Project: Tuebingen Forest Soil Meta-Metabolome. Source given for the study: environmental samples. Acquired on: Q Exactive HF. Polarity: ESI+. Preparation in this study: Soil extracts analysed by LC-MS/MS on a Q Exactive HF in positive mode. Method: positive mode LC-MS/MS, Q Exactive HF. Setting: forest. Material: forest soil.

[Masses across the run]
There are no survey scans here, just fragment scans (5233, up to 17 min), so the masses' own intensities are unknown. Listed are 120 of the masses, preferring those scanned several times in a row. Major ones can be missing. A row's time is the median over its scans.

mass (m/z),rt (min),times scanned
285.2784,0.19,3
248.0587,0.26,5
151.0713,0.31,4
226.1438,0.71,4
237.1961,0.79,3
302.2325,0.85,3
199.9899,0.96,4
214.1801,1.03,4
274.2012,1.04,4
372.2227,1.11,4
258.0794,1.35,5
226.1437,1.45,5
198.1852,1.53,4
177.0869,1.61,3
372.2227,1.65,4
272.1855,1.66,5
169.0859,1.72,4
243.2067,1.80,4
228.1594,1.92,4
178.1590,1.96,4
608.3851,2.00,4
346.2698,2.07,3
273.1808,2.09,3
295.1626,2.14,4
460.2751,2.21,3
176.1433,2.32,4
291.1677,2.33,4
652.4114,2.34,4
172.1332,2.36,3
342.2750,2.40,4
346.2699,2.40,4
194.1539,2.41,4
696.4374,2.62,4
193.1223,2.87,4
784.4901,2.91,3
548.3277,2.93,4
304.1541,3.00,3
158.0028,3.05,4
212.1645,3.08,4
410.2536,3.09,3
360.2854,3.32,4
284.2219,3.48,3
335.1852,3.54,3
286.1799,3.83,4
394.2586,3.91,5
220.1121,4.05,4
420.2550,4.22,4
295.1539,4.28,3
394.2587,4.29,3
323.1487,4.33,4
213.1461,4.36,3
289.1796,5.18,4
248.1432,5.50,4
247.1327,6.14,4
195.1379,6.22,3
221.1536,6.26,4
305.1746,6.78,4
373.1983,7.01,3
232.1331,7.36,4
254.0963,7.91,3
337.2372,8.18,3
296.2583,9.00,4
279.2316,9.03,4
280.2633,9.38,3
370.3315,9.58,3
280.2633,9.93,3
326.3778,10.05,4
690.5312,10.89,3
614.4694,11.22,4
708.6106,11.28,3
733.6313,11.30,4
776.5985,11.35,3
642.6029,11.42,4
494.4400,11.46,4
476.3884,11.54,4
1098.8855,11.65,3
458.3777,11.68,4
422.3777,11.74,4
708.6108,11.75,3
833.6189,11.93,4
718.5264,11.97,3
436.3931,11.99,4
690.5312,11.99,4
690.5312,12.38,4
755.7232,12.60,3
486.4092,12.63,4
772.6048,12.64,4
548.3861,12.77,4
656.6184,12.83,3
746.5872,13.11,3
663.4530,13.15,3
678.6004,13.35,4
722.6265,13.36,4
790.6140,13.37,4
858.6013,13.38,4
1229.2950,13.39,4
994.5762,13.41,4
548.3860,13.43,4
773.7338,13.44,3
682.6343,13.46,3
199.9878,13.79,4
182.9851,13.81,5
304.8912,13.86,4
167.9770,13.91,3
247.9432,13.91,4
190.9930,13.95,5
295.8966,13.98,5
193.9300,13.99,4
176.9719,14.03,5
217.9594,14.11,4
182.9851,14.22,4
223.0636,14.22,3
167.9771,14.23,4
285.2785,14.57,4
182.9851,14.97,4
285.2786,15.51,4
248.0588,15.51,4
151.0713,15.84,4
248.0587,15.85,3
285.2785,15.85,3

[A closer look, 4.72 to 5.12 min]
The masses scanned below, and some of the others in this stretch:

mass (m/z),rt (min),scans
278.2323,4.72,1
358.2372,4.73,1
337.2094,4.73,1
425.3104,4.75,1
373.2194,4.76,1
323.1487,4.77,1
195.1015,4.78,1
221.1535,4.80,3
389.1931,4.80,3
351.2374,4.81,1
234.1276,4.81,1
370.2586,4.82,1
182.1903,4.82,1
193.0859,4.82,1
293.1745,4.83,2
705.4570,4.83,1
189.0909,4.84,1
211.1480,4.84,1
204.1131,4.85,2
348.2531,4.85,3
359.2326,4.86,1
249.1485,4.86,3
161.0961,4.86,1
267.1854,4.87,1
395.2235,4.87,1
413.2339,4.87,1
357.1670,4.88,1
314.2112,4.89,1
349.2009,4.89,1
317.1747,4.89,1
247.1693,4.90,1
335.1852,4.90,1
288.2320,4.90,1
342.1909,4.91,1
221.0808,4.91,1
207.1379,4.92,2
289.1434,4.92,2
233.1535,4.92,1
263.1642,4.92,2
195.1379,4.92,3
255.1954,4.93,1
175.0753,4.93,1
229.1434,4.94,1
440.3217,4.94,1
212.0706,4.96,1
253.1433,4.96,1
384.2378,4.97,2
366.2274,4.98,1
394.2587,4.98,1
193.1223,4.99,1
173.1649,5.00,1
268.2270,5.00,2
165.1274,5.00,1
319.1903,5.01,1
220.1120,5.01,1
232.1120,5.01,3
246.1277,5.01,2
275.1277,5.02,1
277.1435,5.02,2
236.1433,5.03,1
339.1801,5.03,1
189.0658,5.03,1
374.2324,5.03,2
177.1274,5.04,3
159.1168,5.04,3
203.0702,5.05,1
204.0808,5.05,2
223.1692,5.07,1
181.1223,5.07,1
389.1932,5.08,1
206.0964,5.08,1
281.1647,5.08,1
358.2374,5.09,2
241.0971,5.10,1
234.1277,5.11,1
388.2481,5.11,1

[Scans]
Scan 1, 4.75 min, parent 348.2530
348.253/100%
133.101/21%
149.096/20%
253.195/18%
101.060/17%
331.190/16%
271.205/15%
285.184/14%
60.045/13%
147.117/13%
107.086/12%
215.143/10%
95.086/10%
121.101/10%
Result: Composition C21H34NO3+; not identified further.
Fragment ions:
348.253: C21H34NO3+ (precursor)
285.184: C19H25O2+
253.195: C19H25+
215.143: C15H19O+
149.096: C10H13O+
107.086: C8H11+
101.060: C5H9O2+
95.086: C7H11+

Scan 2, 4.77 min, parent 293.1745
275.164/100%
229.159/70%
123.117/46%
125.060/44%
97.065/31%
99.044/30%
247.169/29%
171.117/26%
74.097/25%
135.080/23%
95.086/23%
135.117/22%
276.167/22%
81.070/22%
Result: Likely formula C17H24O4 ([M+H]+, ion C17H25O4+).
Fragment ions:
275.164: C17H23O3+ loss of H2O
247.169: C16H23O2+ loss of CH2O2
229.159: C16H21O+ loss of CH2O2 + H2O
171.117: C13H15+
135.117: C10H15+
135.080: C9H11O+
125.060: C7H9O2+
123.117: C9H15+
99.044: C5H7O2+
97.065: C6H9O+
95.086: C7H11+
81.070: C6H9+

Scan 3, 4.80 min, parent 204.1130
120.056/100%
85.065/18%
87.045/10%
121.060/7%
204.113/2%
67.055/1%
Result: Likely formula C11H13N3O ([M+H]+, ion C11H14N3O+).
Fragment ions:
204.113: C11H14N3O+ (precursor)
120.056: C6H6N3+ loss of C5H8O
85.065: C5H9O+

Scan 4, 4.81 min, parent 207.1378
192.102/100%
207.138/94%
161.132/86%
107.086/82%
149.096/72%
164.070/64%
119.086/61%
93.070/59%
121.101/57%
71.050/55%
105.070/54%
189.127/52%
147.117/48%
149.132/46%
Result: Composition C13H19O2+; not identified further.
Fragment ions:
207.138: C13H19O2+ (precursor)
189.127: C13H17O+ loss of H2O
161.132: C12H17+ loss of CH2O2
149.132: C11H17+ loss of C2H2O2
149.096: C10H13O+ loss of C3H6O
119.086: C9H11+ loss of C4H8O2
107.086: C8H11+
105.070: C8H9+
93.070: C7H9+
71.050: C4H7O+

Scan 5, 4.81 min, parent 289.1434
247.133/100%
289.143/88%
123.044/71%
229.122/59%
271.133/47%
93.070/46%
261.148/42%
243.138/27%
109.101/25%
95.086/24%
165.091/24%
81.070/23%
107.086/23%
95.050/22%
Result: Composition C17H21O4+; not identified further.
Fragment ions:
289.143: C17H21O4+ (precursor)
271.133: C17H19O3+ loss of H2O
261.148: C16H21O3+ loss of CO
247.133: C15H19O3+ loss of C2H2O
243.138: C16H19O2+ loss of CH2O2
229.122: C15H17O2+ loss of C2H4O2
165.091: C10H13O2+
123.044: C7H7O2+
109.101: C8H13+
107.086: C8H11+
95.086: C7H11+
95.050: C6H7O+
93.070: C7H9+
81.070: C6H9+

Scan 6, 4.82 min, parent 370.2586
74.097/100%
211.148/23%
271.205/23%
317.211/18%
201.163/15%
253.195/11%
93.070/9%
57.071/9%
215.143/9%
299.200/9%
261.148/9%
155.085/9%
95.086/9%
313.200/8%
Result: Composition C20H36NO5+; not identified further.
Fragment ions:
317.211: C20H29O3+ loss of 2 H2O + NH3
271.205: C19H27O+
253.195: C19H25+
201.163: C15H21+
155.085: C12H11+
95.086: C7H11+
93.070: C7H9+
57.071: C4H9+

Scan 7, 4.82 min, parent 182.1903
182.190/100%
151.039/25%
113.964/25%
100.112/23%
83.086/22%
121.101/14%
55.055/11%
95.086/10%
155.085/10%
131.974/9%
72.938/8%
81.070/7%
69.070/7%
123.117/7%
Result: Best ion formula, uncertain: C12H24N+.

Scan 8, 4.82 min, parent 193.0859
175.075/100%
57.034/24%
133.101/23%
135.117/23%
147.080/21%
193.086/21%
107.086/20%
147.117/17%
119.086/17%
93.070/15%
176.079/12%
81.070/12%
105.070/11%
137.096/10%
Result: Likely formula C11H12O3 ([M+H]+, ion C11H13O3+).
Fragment ions:
193.086: C11H13O3+ (precursor)
175.075: C11H11O2+ loss of H2O
147.080: C10H11O+ loss of CH2O2
137.096: C9H13O+ loss of C2O2
119.086: C9H11+ loss of C2H2O3
107.086: C8H11+ loss of C3H2O3
105.070: C8H9+ loss of C3H4O3
93.070: C7H9+
81.070: C6H9+
57.034: C3H5O+

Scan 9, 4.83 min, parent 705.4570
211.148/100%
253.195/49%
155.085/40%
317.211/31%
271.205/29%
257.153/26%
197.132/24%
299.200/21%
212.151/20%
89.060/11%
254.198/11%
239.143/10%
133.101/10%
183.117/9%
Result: Composition C40H65O10+; not identified further.
Fragment ions:
299.200: C20H27O2+
271.205: C19H27O+
257.153: C17H21O2+
253.195: C19H25+
239.143: C17H19O+
211.148: C16H19+
197.132: C15H17+
183.117: C14H15+
155.085: C12H11+

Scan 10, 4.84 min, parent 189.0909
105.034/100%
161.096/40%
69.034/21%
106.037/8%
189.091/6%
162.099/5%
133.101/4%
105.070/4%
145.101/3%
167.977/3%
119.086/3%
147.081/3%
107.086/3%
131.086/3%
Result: Composition C12H13O2+; not identified further.
Fragment ions:
189.091: C12H13O2+ (precursor)
161.096: C11H13O+ loss of CO
105.034: C7H5O+ loss of C5H8O
69.034: C4H5O+

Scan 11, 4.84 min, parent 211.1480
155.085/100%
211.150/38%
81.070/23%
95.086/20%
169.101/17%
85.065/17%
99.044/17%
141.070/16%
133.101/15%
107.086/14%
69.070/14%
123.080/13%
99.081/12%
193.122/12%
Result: Best ion formula, uncertain: C16H19+.
Fragment ions:
211.150: C16H19+ (precursor)
169.101: C13H13+ loss of C3H6
155.085: C12H11+ loss of C4H8
141.070: C11H9+ loss of C5H10
107.086: C8H11+
95.086: C7H11+
81.070: C6H9+
69.070: C5H9+

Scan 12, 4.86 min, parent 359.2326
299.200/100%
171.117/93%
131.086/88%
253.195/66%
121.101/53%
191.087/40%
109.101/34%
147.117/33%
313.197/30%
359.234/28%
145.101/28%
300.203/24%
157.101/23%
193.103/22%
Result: Best ion formula, uncertain: C21H31N2O3+. Another ion of the same compound would help confirm this.
Fragment ions:
359.234: C21H31N2O3+ (precursor)
299.200: C20H27O2+ loss of CH4N2O
253.195: C19H25+
171.117: C13H15+
157.101: C12H13+
109.101: C8H13+

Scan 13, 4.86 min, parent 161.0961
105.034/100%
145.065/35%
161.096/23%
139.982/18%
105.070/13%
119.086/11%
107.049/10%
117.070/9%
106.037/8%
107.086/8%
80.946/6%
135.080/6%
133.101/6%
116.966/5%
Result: Composition C11H13O+; not identified further.
Fragment ions:
161.096: C11H13O+ (precursor)
145.065: C10H9O+ loss of CH4
135.080: C9H11O+ loss of C2H2
119.086: C9H11+ loss of C2H2O
117.070: C9H9+ loss of C2H4O
107.086: C8H11+ loss of C3H2O
107.049: C7H7O+ loss of C4H6
105.070: C8H9+ loss of C3H4O
105.034: C7H5O+ loss of C4H8

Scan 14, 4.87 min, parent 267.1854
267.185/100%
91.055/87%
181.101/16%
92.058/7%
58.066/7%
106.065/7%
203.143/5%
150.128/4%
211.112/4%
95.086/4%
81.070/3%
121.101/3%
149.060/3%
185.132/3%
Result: Likely formula C18H22N2 ([M+H]+, ion C18H23N2+). Class: Benzene and substituted derivatives.
Fragment ions:
267.185: C18H23N2+ (precursor)
181.101: C14H13+ loss of C4H10N2
150.128: C10H16N+
106.065: C7H8N+
95.086: C7H11+
91.055: C7H7+
58.066: C3H8N+

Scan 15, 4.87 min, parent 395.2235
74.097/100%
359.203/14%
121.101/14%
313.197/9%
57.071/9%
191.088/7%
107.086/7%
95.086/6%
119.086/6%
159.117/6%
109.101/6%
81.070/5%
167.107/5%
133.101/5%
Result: Best ion formula, uncertain: C14H31N6O7+. Another ion of the same compound would help confirm this.
Fragment ions:
313.197: C12H29N2O7+ loss of C2H2N4
167.107: C10H15O2+
119.086: C9H11+
109.101: C8H13+
107.086: C8H11+
95.086: C7H11+
81.070: C6H9+
74.097: C4H12N+
57.071: C4H9+

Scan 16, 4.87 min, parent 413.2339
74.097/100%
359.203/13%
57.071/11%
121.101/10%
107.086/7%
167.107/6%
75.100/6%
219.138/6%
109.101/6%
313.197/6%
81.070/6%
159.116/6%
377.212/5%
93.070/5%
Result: Losses from the precursor: 3 H2O to 359.203. Low-mass fragments fit 167.107 C10H15O2+, 109.101 C8H13+, 107.086 C8H11+, 93.070 C7H9+, 81.070 C6H9+, 74.097 C4H12N+.

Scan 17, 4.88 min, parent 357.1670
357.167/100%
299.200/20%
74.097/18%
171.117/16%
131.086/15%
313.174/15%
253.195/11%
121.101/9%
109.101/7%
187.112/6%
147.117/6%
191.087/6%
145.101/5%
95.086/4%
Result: Best ion formula, uncertain: C19H26NaO5+.
Fragment ions:
357.167: C19H26NaO5+ (precursor)
187.112: C13H15O+
171.117: C13H15+
109.101: C8H13+
95.086: C7H11+

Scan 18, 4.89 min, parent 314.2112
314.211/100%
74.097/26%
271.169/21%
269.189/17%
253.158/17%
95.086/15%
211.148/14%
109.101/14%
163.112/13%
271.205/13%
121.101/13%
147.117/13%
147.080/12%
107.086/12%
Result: Best ion formula, uncertain: C20H28NO2+.
Fragment ions:
314.211: C20H28NO2+ (precursor)
271.205: C19H27O+ loss of HNCO
271.169: C18H23O2+ loss of C2H5N
253.158: C18H21O+ loss of C2H7NO
211.148: C16H19+
163.112: C11H15O+
147.080: C10H11O+
109.101: C8H13+
107.086: C8H11+
95.086: C7H11+
74.097: C4H12N+

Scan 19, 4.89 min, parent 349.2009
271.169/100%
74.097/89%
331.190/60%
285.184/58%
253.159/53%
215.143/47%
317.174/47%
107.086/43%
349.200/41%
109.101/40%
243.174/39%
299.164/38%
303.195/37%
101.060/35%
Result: Likely formula C20H28O5 ([M+H]+, ion C20H29O5+).
Candidates for C20H28O5 [M+H]+, with the chance of each:
COC(=O)C1(C)CCCC2(C)C1CCC13CC(CCC12)C(=O)OC3=O, p=7%
COC(=O)C1(C)CCCC2(C)C(=O)CCC3C(=O)C=C(CCC21)C3O, p=3%
other, p=90%
Fragment ions:
349.200: C20H29O5+ (precursor)
331.190: C20H27O4+ loss of H2O
317.174: C19H25O4+ loss of CH4O
299.164: C19H23O3+
271.169: C18H23O2+ loss of C2H6O3
253.159: C18H21O+
243.174: C17H23O+
215.143: C15H19O+
109.101: C8H13+
107.086: C8H11+
101.060: C5H9O2+

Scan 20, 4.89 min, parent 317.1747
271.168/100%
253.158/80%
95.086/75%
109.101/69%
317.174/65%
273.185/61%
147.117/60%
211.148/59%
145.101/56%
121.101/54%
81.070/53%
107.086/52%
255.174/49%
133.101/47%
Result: Likely formula C19H24O4 ([M+H]+, ion C19H25O4+).
Candidates for C19H24O4 [M+H]+, with the chance of each:
gibberellin A9, C=C1CC23CC1CCC2C12CCCC(C)(C(=O)O1)C2C3C(=O)O, p=6%
CC1(C(=O)O)CCCC2(C)C3C=CC(=CC(=O)O)C=C3CCC12, p=4%
CC12CCCC34C(OC1=O)OC(CC23)C12CCC(CC1=O)CC24, p=4%
other, p=86%
Fragment ions:
317.174: C19H25O4+ (precursor)
273.185: C18H25O2+ loss of CO2
255.174: C18H23O+ loss of CH2O3
211.148: C16H19+
109.101: C8H13+
107.086: C8H11+
95.086: C7H11+
81.070: C6H9+

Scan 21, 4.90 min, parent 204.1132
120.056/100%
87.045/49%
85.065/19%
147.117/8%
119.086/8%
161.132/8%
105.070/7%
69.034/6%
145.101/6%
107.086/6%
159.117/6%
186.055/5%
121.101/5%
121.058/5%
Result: Best ion formula, uncertain: C11H14N3O+.
Fragment ions:
120.056: C6H6N3+ loss of C5H8O
119.086: C9H11+ loss of C2H3N3O
107.086: C8H11+ loss of C3H3N3O
105.070: C8H9+ loss of C3H5N3O
85.065: C5H9O+
69.034: C4H5O+

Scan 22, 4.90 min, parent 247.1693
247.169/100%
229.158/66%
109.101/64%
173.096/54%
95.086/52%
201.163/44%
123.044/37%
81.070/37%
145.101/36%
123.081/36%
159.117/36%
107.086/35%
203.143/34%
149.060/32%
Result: Composition C16H23O2+; not identified further.
Fragment ions:
247.169: C16H23O2+ (precursor)
229.158: C16H21O+ loss of H2O
203.143: C14H19O+ loss of C2H4O
201.163: C15H21+ loss of CH2O2
173.096: C12H13O+ loss of C4H10O
149.060: C9H9O2+ loss of C7H14
123.081: C8H11O+
123.044: C7H7O2+
109.101: C8H13+
107.086: C8H11+
95.086: C7H11+
81.070: C6H9+

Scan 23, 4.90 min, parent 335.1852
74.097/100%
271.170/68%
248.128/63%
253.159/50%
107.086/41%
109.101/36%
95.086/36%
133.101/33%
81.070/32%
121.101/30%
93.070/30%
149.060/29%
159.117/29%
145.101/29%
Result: Likely formula C19H26O5 ([M+H]+, ion C19H27O5+).
Fragment ions:
271.170: C18H23O2+ loss of CH2O2 + H2O
253.159: C18H21O+
149.060: C9H9O2+
109.101: C8H13+
107.086: C8H11+
95.086: C7H11+
93.070: C7H9+
81.070: C6H9+

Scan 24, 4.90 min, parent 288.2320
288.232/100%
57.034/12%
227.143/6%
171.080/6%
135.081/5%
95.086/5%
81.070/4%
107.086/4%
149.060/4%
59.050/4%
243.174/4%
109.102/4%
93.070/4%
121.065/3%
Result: Best ion formula, uncertain: C19H30NO+.
Candidates for C19H29NO [M+H]+, with the chance of each:
CC12CCC3C(CC=C4CC(N)CCC43C)C1CC=C2O, p=14%
CC12CCC3C(CC=C4CC(N)CCC43C)C1CCC2=O, p=9%
CC12CCC3C(CCC4=CC(O)CCC43C)C1CC=C2N, p=7%
other, p=70%
Fragment ions:
288.232: C19H30NO+ (precursor)
243.174: C17H23O+ loss of C2H7N
135.081: C9H11O+
121.065: C8H9O+
109.102: C8H13+
107.086: C8H11+
95.086: C7H11+
93.070: C7H9+
81.070: C6H9+
59.050: C3H7O+
57.034: C3H5O+

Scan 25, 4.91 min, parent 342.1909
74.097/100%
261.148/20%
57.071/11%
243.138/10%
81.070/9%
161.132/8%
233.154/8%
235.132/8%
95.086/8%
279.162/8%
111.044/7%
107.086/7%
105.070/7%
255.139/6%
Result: Composition C17H28NO6+; not identified further.
Fragment ions:
261.148: C16H21O3+
243.138: C16H19O2+
233.154: C15H21O2+
161.132: C12H17+
111.044: C6H7O2+
107.086: C8H11+
105.070: C8H9+
95.086: C7H11+
81.070: C6H9+
74.097: C4H12N+
57.071: C4H9+

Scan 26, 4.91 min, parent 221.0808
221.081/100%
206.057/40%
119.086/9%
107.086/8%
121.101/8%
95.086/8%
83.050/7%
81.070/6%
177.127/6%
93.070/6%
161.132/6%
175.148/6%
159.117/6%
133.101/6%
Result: Composition C12H13O4+; not identified further.
Fragment ions:
221.081: C12H13O4+ (precursor)
206.057: C11H10O4+•
119.086: C9H11+
107.086: C8H11+
93.070: C7H9+
83.050: C5H7O+
81.070: C6H9+

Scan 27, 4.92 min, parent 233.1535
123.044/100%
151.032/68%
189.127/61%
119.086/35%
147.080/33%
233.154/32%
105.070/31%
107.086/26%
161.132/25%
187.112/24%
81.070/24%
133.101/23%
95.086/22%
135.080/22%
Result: Composition C15H21O2+; not identified further.
Candidates for C15H20O2 [M+H]+, with the chance of each:
C=C1C(=O)OC2CC3(C)CCCC(=C)C3CC12, p=26%
other, p=74%
Fragment ions:
233.154: C15H21O2+ (precursor)
189.127: C13H17O+ loss of C2H4O
187.112: C13H15O+ loss of C2H6O
161.132: C12H17+ loss of C3H4O2
147.080: C10H11O+ loss of C5H10O
135.080: C9H11O+ loss of C6H10O
123.044: C7H7O2+
119.086: C9H11+
107.086: C8H11+
105.070: C8H9+
95.086: C7H11+
81.070: C6H9+

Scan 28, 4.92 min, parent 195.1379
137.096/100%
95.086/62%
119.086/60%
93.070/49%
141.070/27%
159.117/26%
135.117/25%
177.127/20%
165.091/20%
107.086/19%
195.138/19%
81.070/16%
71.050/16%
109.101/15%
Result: Composition C12H19O2+; not identified further.
Fragment ions:
195.138: C12H19O2+ (precursor)
177.127: C12H17O+ loss of H2O
165.091: C10H13O2+ loss of C2H6
137.096: C9H13O+ loss of C3H6O
135.117: C10H15+ loss of C2H4O2
119.086: C9H11+ loss of C3H8O2
109.101: C8H13+ loss of C4H6O2
107.086: C8H11+ loss of C4H8O2
95.086: C7H11+
93.070: C7H9+
81.070: C6H9+
71.050: C4H7O+

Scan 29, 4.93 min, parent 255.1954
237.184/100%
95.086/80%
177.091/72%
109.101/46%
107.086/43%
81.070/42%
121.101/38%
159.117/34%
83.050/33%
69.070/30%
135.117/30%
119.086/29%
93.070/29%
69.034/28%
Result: Likely formula C15H26O3 ([M+H]+, ion C15H27O3+).
Fragment ions:
135.117: C10H15+
119.086: C9H11+
109.101: C8H13+
107.086: C8H11+
95.086: C7H11+
93.070: C7H9+
83.050: C5H7O+
81.070: C6H9+
69.070: C5H9+
69.034: C4H5O+

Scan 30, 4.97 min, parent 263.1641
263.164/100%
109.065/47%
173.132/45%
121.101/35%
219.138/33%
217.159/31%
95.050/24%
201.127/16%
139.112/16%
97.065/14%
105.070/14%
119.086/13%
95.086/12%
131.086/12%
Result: Likely formula C16H22O3 ([M+H]+, ion C16H23O3+).
Fragment ions:
263.164: C16H23O3+ (precursor)
219.138: C14H19O2+ loss of C2H4O
217.159: C15H21O+ loss of CH2O2
201.127: C14H17O+ loss of C2H6O2
173.132: C13H17+ loss of C3H6O3
139.112: C9H15O+
119.086: C9H11+
109.065: C7H9O+
105.070: C8H9+
97.065: C6H9O+
95.086: C7H11+
95.050: C6H7O+

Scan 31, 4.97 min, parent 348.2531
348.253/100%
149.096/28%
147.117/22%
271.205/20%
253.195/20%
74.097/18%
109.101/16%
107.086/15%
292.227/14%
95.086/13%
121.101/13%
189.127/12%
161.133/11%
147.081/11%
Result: Composition C21H34NO3+; not identified further.
Fragment ions:
348.253: C21H34NO3+ (precursor)
292.227: C18H30NO2+ loss of C3H4O
271.205: C19H27O+ loss of C2H7NO2
253.195: C19H25+
189.127: C13H17O+
161.133: C12H17+
149.096: C10H13O+
147.081: C10H11O+
109.101: C8H13+
107.086: C8H11+
95.086: C7H11+

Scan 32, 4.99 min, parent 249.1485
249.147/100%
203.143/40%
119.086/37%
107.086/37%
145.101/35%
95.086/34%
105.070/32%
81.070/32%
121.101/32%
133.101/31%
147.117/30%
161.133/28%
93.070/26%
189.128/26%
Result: [M+H]+ of C15H20O3. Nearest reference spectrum Eremofortin B, C=C(C)C1CC2(C)C(=CC1=O)C1OC1C(O)C2C; the fit is partial, so an isomer is as likely. The spectrum does not separate it from CC(C)=C1CC2(C)C(=CC1=O)C1OC1C(O)C2C. (Oxepanes).
Fragment ions:
249.147: C15H21O3+ (precursor)
203.143: C14H19O+ loss of CH2O2
189.128: C13H17O+ loss of C2H4O2
161.133: C12H17+ loss of C3H4O3
119.086: C9H11+
107.086: C8H11+
105.070: C8H9+
95.086: C7H11+
93.070: C7H9+
81.070: C6H9+

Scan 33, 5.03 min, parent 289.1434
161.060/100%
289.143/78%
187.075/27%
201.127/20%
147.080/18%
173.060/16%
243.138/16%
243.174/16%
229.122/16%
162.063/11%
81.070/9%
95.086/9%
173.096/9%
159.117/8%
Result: Composition C17H21O4+; not identified further. Class: Prenol lipids.
Fragment ions:
289.143: C17H21O4+ (precursor)
243.138: C16H19O2+ loss of CH2O2
229.122: C15H17O2+ loss of C2H4O2
201.127: C14H17O+ loss of C3H4O3
187.075: C12H11O2+
173.096: C12H13O+
173.060: C11H9O2+
161.060: C10H9O2+
147.080: C10H11O+
95.086: C7H11+
81.070: C6H9+

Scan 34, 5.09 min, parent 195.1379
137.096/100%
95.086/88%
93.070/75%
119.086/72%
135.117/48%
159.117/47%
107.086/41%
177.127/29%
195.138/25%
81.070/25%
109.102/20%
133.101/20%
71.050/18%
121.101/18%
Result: Composition C12H19O2+; not identified further.
Fragment ions:
195.138: C12H19O2+ (precursor)
177.127: C12H17O+ loss of H2O
137.096: C9H13O+ loss of C3H6O
135.117: C10H15+ loss of C2H4O2
119.086: C9H11+ loss of C3H8O2
109.102: C8H13+ loss of C4H6O2
107.086: C8H11+ loss of C4H8O2
95.086: C7H11+
93.070: C7H9+
81.070: C6H9+
71.050: C4H7O+

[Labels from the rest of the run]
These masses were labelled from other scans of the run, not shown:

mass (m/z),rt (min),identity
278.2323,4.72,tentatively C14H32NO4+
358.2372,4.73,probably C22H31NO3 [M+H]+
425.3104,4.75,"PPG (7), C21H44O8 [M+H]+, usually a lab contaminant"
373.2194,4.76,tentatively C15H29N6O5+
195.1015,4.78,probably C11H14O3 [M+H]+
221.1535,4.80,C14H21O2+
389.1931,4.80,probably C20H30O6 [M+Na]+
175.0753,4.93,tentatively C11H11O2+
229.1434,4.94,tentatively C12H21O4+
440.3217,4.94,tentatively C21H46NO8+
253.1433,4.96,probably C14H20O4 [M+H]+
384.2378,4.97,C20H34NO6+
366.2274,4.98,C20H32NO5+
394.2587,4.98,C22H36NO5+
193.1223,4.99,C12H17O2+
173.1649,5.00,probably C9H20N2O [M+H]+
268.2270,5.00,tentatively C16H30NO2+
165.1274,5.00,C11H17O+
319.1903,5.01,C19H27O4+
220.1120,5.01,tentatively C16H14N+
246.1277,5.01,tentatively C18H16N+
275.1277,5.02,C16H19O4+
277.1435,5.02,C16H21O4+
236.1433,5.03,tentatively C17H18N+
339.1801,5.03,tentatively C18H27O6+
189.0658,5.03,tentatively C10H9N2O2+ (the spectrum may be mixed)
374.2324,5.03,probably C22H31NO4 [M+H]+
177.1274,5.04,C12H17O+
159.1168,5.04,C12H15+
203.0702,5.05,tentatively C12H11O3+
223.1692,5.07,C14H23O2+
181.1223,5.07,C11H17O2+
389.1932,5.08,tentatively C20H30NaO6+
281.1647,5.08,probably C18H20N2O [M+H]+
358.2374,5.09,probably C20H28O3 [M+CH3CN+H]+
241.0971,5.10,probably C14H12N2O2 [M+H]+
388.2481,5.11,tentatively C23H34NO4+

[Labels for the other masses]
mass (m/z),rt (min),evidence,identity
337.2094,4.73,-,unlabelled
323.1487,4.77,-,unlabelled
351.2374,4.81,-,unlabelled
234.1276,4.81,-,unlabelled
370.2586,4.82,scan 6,C20H36NO5+
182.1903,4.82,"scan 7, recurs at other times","tentatively C12H24N+ (perhaps background, or a peak's tail)"
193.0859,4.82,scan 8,probably C11H12O3 [M+H]+
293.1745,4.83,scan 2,probably C17H24O4 [M+H]+
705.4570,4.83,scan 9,C40H65O10+
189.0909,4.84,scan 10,C12H13O2+
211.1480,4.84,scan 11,tentatively C16H19+
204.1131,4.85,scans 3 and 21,probably C11H13N3O [M+H]+
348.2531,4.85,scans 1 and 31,C21H34NO3+
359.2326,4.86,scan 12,tentatively C21H31N2O3+
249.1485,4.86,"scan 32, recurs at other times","tentatively Eremofortin B or an isomer, C15H20O3 [M+H]+ (perhaps background, or a peak's tail)"
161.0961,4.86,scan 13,C11H13O+
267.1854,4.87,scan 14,probably C18H22N2 [M+H]+
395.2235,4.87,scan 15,tentatively C14H31N6O7+
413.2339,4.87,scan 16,unlabelled
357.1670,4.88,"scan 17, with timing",probably [M+Na]+ of the molecule that gives 335.1852 (C19H26O5)
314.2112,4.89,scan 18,tentatively C20H28NO2+
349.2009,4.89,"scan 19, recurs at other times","probably C20H28O5 [M+H]+ (perhaps background, or a peak's tail)"
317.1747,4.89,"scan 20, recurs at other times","probably C19H24O4 [M+H]+ (perhaps background, or a peak's tail)"
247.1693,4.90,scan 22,C16H23O2+
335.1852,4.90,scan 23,probably C19H26O5 [M+H]+
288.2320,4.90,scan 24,tentatively C19H30NO+
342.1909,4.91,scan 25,C17H28NO6+
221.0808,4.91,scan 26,C12H13O4+
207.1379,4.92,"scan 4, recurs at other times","C13H19O2+ (perhaps background, or a peak's tail)"
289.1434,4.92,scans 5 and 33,C17H21O4+
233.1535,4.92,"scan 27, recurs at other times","C15H21O2+ (perhaps background, or a peak's tail)"
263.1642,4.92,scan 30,probably C16H22O3 [M+H]+
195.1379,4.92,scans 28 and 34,C12H19O2+
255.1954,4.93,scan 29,probably C15H26O3 [M+H]+
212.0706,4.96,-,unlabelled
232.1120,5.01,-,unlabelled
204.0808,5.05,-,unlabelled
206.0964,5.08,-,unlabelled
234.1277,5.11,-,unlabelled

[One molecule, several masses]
- At 4.90 min, 2 masses probably come from one molecule, C19H26O5: 335.1852 [M+H]+ and 357.1670 [M+Na]+.